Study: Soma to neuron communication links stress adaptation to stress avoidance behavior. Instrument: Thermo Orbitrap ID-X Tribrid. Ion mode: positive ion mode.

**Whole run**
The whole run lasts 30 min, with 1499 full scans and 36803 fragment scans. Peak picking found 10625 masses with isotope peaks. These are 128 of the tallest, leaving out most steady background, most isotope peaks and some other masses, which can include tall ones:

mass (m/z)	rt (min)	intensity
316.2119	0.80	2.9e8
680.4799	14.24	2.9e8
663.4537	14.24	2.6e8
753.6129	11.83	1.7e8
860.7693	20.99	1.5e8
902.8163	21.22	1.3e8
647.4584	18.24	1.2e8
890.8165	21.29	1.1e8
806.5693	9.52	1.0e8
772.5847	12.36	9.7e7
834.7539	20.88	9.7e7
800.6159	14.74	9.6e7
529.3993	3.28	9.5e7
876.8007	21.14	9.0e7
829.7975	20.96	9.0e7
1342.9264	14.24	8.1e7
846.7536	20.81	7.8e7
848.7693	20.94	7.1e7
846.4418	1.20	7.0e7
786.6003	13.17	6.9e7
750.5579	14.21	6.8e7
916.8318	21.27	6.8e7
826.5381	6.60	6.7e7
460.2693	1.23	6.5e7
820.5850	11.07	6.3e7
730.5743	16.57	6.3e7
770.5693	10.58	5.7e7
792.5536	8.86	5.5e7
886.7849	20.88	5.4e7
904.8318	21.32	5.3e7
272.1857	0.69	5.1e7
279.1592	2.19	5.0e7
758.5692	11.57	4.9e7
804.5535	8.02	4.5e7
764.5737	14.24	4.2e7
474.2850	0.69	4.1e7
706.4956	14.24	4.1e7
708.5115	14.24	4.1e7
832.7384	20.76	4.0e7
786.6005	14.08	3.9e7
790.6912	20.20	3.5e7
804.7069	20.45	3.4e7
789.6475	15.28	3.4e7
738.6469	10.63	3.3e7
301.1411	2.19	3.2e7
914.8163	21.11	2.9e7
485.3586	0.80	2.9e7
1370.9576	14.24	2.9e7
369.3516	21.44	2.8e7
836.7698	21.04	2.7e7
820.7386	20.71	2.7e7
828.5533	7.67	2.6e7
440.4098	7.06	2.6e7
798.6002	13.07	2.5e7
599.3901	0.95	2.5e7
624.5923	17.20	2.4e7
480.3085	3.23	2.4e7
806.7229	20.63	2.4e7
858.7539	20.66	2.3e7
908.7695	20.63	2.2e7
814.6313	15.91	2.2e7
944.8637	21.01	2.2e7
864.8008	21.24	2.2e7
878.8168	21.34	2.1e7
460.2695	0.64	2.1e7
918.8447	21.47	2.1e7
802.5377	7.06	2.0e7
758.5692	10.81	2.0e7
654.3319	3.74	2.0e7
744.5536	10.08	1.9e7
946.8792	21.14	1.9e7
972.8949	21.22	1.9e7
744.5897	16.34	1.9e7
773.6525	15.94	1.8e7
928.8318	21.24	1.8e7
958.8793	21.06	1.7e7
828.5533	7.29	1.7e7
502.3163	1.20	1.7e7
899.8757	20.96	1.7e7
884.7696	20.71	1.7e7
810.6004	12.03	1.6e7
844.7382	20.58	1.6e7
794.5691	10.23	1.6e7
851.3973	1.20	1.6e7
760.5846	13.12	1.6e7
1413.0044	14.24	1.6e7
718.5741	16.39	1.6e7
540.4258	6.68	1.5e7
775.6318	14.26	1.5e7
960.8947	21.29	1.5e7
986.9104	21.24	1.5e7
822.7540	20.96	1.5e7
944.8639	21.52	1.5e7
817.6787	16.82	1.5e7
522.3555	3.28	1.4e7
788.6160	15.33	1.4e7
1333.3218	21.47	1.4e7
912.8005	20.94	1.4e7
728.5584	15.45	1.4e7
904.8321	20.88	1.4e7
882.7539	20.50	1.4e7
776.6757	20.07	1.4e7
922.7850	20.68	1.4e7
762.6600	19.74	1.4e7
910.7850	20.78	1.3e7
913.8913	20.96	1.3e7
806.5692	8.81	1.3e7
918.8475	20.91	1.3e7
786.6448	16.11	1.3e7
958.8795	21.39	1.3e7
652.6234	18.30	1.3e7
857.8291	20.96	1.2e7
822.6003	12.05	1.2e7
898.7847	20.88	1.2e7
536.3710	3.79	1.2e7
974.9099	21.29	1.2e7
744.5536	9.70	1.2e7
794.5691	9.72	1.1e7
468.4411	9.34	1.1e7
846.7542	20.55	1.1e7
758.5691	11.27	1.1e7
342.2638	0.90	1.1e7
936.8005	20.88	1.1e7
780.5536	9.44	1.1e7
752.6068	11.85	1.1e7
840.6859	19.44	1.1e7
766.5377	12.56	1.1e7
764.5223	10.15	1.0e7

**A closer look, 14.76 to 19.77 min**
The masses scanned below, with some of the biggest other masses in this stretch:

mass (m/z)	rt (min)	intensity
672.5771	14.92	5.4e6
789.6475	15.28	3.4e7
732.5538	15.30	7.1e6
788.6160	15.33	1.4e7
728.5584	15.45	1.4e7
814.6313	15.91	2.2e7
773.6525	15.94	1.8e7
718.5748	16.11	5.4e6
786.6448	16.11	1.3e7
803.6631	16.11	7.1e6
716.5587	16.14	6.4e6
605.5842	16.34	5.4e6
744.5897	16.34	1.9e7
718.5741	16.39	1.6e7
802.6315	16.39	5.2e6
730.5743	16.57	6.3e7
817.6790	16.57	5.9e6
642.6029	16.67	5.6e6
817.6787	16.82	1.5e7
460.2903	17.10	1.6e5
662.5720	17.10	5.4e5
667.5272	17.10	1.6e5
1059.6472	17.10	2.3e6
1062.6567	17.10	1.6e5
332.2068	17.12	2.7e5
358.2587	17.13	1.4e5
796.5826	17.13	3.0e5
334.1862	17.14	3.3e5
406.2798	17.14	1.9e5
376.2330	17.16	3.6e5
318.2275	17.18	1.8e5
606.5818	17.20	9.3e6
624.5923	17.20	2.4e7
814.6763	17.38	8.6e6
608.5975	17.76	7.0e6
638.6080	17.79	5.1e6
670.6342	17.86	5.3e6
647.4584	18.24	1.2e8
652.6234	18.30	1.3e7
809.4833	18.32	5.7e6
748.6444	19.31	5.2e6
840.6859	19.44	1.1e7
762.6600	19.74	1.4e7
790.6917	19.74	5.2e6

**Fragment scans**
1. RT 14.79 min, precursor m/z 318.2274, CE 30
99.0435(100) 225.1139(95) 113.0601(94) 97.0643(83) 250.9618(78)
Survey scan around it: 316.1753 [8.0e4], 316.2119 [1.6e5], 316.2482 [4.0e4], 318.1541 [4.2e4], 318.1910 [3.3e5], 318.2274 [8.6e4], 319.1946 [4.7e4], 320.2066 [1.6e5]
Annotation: Composition C16H32NO5+; not identified further. Confidence 0.90.
Annotated peaks:
- 97.0643 = C6H9O+
- 99.0435 = C5H7O2+
- 113.0601 = C6H9O2+

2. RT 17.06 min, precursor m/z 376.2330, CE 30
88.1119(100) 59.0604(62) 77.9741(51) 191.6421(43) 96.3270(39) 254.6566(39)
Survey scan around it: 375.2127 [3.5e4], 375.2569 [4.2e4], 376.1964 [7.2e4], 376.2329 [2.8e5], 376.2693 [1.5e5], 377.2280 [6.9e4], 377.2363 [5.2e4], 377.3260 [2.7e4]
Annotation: Best ion formula, uncertain: C18H34NO7+. A better scan would help confirm this. Some main peaks are unassigned, so the spectrum may be mixed.

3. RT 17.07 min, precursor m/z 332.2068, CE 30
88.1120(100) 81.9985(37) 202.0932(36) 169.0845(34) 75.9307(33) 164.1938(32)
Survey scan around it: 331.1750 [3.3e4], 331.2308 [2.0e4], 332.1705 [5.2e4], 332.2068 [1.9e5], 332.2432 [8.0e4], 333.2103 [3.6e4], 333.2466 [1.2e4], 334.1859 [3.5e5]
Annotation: Best ion formula, uncertain: C16H30NO6+. A better scan would help confirm this. Some main peaks are unassigned, so the spectrum may be mixed.

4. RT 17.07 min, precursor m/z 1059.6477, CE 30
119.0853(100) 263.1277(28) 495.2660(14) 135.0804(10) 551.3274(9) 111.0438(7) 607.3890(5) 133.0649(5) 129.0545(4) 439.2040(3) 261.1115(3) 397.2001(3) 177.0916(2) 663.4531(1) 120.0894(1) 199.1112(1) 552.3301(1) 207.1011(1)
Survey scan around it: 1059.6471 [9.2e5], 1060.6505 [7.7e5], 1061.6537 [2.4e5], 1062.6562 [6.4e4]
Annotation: Small ions: 135.0804 C9H11O+, 119.0853 C9H11+, 111.0438 C6H7O2+. Formula: undetermined. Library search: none.

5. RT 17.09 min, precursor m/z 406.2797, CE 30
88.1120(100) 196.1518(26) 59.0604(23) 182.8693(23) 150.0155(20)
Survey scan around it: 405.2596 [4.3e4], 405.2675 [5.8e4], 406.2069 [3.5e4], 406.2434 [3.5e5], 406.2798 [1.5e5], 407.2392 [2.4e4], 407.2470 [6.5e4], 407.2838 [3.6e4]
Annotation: Best ion formula, uncertain: C20H40NO7+. A better scan would help confirm this. Confidence 0.71. The spectrum may be mixed.
Annotated peaks:
- 88.1120 = C5H14N+

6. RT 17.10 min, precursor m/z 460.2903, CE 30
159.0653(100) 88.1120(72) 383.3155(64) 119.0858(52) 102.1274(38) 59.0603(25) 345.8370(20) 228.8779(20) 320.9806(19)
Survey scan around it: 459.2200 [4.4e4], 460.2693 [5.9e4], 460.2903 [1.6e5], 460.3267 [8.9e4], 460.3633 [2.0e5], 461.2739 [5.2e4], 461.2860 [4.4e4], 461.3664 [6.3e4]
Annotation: Small ions: 159.0653 C7H11O4+, 119.0858 C9H11+, 102.1274 C6H16N+, 88.1120 C5H14N+, 59.0603 C2H7N2+. Formula: undetermined. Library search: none. The spectrum may be mixed.

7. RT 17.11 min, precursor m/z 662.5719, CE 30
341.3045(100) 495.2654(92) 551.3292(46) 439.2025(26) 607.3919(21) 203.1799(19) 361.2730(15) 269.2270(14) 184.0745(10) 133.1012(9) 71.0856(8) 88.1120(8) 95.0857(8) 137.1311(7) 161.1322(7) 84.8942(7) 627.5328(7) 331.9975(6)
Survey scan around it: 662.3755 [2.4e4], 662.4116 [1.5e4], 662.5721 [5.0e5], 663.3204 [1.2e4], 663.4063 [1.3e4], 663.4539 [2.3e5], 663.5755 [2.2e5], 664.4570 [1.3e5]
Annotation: Lipid: DG 18:0_20:4 (C41H72O5, [M+NH4]+). Double-bond positions are not determined.
Annotated peaks:
- 71.0856 = C5H11+
- 88.1120 = C5H14N+
- 95.0857 = C7H11+
- 133.1012 = C10H13+
- 161.1322 = C12H17+
- 203.1799 = C15H23+
- 269.2270 = C20H29+
- 341.3045 = C21H41O3+
- 361.2730 = C23H37O3+
- 627.5328 = C41H71O4+ (H2O + NH3 lost)

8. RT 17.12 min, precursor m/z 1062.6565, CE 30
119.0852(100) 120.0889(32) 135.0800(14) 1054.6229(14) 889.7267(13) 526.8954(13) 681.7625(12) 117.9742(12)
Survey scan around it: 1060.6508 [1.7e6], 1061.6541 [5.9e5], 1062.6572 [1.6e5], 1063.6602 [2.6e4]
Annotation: Small ions: 135.0800 C9H11O+, 119.0852 C9H11+. Formula: undetermined. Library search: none.

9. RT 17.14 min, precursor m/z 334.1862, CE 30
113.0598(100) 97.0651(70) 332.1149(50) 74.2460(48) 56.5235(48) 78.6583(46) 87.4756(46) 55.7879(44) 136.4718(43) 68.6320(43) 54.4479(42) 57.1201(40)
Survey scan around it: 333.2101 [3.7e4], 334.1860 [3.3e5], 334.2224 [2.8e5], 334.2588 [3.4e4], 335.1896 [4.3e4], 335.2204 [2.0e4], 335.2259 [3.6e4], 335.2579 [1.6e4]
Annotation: Composition C15H28NO7+; not identified further. A better scan would help confirm this. Some main peaks are unassigned, so the spectrum may be mixed.

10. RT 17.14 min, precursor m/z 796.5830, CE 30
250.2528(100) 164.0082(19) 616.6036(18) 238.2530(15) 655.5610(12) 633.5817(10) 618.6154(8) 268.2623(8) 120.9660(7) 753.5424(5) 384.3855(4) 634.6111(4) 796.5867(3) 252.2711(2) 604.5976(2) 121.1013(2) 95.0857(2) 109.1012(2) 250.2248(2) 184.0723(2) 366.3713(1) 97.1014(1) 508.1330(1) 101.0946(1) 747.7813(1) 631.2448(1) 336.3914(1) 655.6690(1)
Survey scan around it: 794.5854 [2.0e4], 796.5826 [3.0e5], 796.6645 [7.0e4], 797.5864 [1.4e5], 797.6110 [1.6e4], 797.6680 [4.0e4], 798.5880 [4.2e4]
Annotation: Probably PE 38:1, C43H84NO8P, as [M+Na]+. Another ion of the same compound would help confirm this. Confidence 0.89.
Annotated peaks:
- 164.0082 = C2H8NNaO4P+
- 238.2530 = C16H32N+
- 250.2528 = C17H32N+
- 268.2623 = C17H34NO+
- 618.6154 = C39H81NNaO2+ (C4H3O6P lost)
- 633.5817 = C41H77O4+ (C2H7NNaO4P lost)
- 655.5610 = C41H76NaO4+ (C2H8NO4P lost)
- 796.5867 = precursor

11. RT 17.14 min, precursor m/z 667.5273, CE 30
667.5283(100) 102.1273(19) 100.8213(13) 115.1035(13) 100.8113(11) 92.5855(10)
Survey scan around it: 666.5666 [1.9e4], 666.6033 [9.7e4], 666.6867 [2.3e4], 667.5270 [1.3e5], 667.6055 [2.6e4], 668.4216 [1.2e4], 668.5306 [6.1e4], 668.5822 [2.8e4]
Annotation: Elutes with scan 7, and together they fit one molecule, C41H72O5, as [M+NH4]+ there and [M+Na]+ here. The ion is then C41H72NaO5+.

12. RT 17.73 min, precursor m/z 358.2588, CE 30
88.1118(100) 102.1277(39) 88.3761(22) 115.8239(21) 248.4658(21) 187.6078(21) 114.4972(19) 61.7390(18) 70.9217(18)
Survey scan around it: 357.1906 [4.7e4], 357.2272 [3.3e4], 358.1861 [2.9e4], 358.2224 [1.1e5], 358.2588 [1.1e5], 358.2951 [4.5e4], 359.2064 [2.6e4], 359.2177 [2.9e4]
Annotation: Best ion formula, uncertain: C19H36NO5+. Some main peaks are unassigned, so the spectrum may be mixed. The spectrum may be mixed.

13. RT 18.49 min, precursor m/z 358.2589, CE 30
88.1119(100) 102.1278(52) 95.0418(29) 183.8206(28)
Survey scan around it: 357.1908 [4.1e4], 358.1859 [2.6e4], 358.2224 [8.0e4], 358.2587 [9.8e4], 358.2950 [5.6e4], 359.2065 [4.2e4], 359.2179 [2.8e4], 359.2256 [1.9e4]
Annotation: Best ion formula, uncertain: C19H36NO5+. A better scan would help confirm this. Confidence 0.88. The spectrum may be mixed.
Annotated peaks:
- 88.1119 = C5H14N+
- 102.1278 = C6H16N+

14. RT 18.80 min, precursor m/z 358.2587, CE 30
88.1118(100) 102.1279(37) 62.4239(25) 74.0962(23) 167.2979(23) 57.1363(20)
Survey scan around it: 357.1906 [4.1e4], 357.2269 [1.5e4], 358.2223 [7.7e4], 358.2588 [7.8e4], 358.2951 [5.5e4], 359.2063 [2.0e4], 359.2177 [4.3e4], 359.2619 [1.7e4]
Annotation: Best ion formula, uncertain: C19H36NO5+. Confidence 0.66. The spectrum may be mixed.
Annotated peaks:
- 74.0962 = C4H12N+
- 88.1118 = C5H14N+
- 102.1279 = C6H16N+

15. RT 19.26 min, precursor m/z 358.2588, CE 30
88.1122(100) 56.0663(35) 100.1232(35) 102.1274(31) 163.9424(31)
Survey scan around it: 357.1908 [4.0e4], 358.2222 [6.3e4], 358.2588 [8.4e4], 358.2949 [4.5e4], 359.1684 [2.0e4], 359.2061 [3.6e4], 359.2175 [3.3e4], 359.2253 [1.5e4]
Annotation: Best ion formula, uncertain: C19H36NO5+. Confidence 0.64. The spectrum may be mixed.
Annotated peaks:
- 88.1122 = C5H14N+
- 102.1274 = C6H16N+

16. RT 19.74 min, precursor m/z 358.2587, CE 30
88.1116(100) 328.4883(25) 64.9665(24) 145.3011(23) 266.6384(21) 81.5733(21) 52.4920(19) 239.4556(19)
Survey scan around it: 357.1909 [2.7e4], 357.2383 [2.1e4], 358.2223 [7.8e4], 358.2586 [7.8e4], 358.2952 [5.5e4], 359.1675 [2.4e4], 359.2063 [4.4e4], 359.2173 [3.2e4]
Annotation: Best ion formula, uncertain: C19H36NO5+. Another ion of the same compound would help confirm this. Some main peaks are unassigned, so the spectrum may be mixed. The spectrum may be mixed.

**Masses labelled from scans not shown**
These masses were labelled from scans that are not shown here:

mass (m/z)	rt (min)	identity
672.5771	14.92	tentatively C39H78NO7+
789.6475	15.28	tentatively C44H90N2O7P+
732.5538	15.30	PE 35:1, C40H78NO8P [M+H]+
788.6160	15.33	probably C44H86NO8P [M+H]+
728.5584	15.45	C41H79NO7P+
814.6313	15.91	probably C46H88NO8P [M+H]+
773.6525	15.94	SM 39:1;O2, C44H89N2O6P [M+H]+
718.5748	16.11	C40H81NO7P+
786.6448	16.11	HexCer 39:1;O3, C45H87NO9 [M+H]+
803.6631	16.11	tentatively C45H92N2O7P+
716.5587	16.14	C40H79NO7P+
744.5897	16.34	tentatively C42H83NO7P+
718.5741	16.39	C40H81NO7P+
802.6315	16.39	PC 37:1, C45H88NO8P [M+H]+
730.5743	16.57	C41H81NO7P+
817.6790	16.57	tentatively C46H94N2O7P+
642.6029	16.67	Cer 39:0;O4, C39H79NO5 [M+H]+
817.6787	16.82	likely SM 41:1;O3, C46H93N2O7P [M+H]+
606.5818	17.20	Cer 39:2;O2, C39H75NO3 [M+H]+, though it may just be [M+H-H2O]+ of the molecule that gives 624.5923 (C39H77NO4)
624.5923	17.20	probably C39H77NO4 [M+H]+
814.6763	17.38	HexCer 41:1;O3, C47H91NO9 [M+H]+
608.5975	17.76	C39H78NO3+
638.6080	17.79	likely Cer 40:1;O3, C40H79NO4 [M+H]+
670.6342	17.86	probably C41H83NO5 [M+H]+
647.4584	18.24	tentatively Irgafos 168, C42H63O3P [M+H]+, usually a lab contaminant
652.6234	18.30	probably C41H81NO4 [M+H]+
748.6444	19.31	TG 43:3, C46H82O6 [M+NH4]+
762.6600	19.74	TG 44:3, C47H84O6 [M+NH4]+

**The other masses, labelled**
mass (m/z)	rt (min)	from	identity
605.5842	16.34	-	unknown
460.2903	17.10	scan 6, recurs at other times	unknown (perhaps background, or a peak's tail)
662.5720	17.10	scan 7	DG 18:0_20:4, C41H72O5 [M+NH4]+
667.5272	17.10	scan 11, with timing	probably [M+Na]+ of the molecule that gives 662.5720 (DG 18:0_20:4)
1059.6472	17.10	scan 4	unknown
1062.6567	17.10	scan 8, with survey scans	probably an isotope peak of 1059.6472
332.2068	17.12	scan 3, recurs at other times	tentatively C16H30NO6+ (the spectrum may be mixed) (perhaps background, or a peak's tail)
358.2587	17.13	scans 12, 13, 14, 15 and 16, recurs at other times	tentatively C19H36NO5+ (the spectrum may be mixed) (perhaps background, or a peak's tail)
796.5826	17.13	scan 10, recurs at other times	likely PE 38:1, C43H84NO8P [M+Na]+ (perhaps background, or a peak's tail)
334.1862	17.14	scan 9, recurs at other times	probably C15H28NO7+ (the spectrum may be mixed) (perhaps background, or a peak's tail)
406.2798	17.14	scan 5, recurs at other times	tentatively C20H40NO7+ (the spectrum may be mixed) (perhaps background, or a peak's tail)
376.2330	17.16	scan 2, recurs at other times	tentatively C18H34NO7+ (the spectrum may be mixed) (perhaps background, or a peak's tail)
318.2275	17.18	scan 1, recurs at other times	C16H32NO5+ (perhaps background, or a peak's tail)
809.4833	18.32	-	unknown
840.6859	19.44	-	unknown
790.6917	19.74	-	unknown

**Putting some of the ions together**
- At 17.10 min, 2 masses probably come from one molecule, DG 18:0_20:4 (C41H72O5): 662.5720 [M+NH4]+ and 667.5272 [M+Na]+.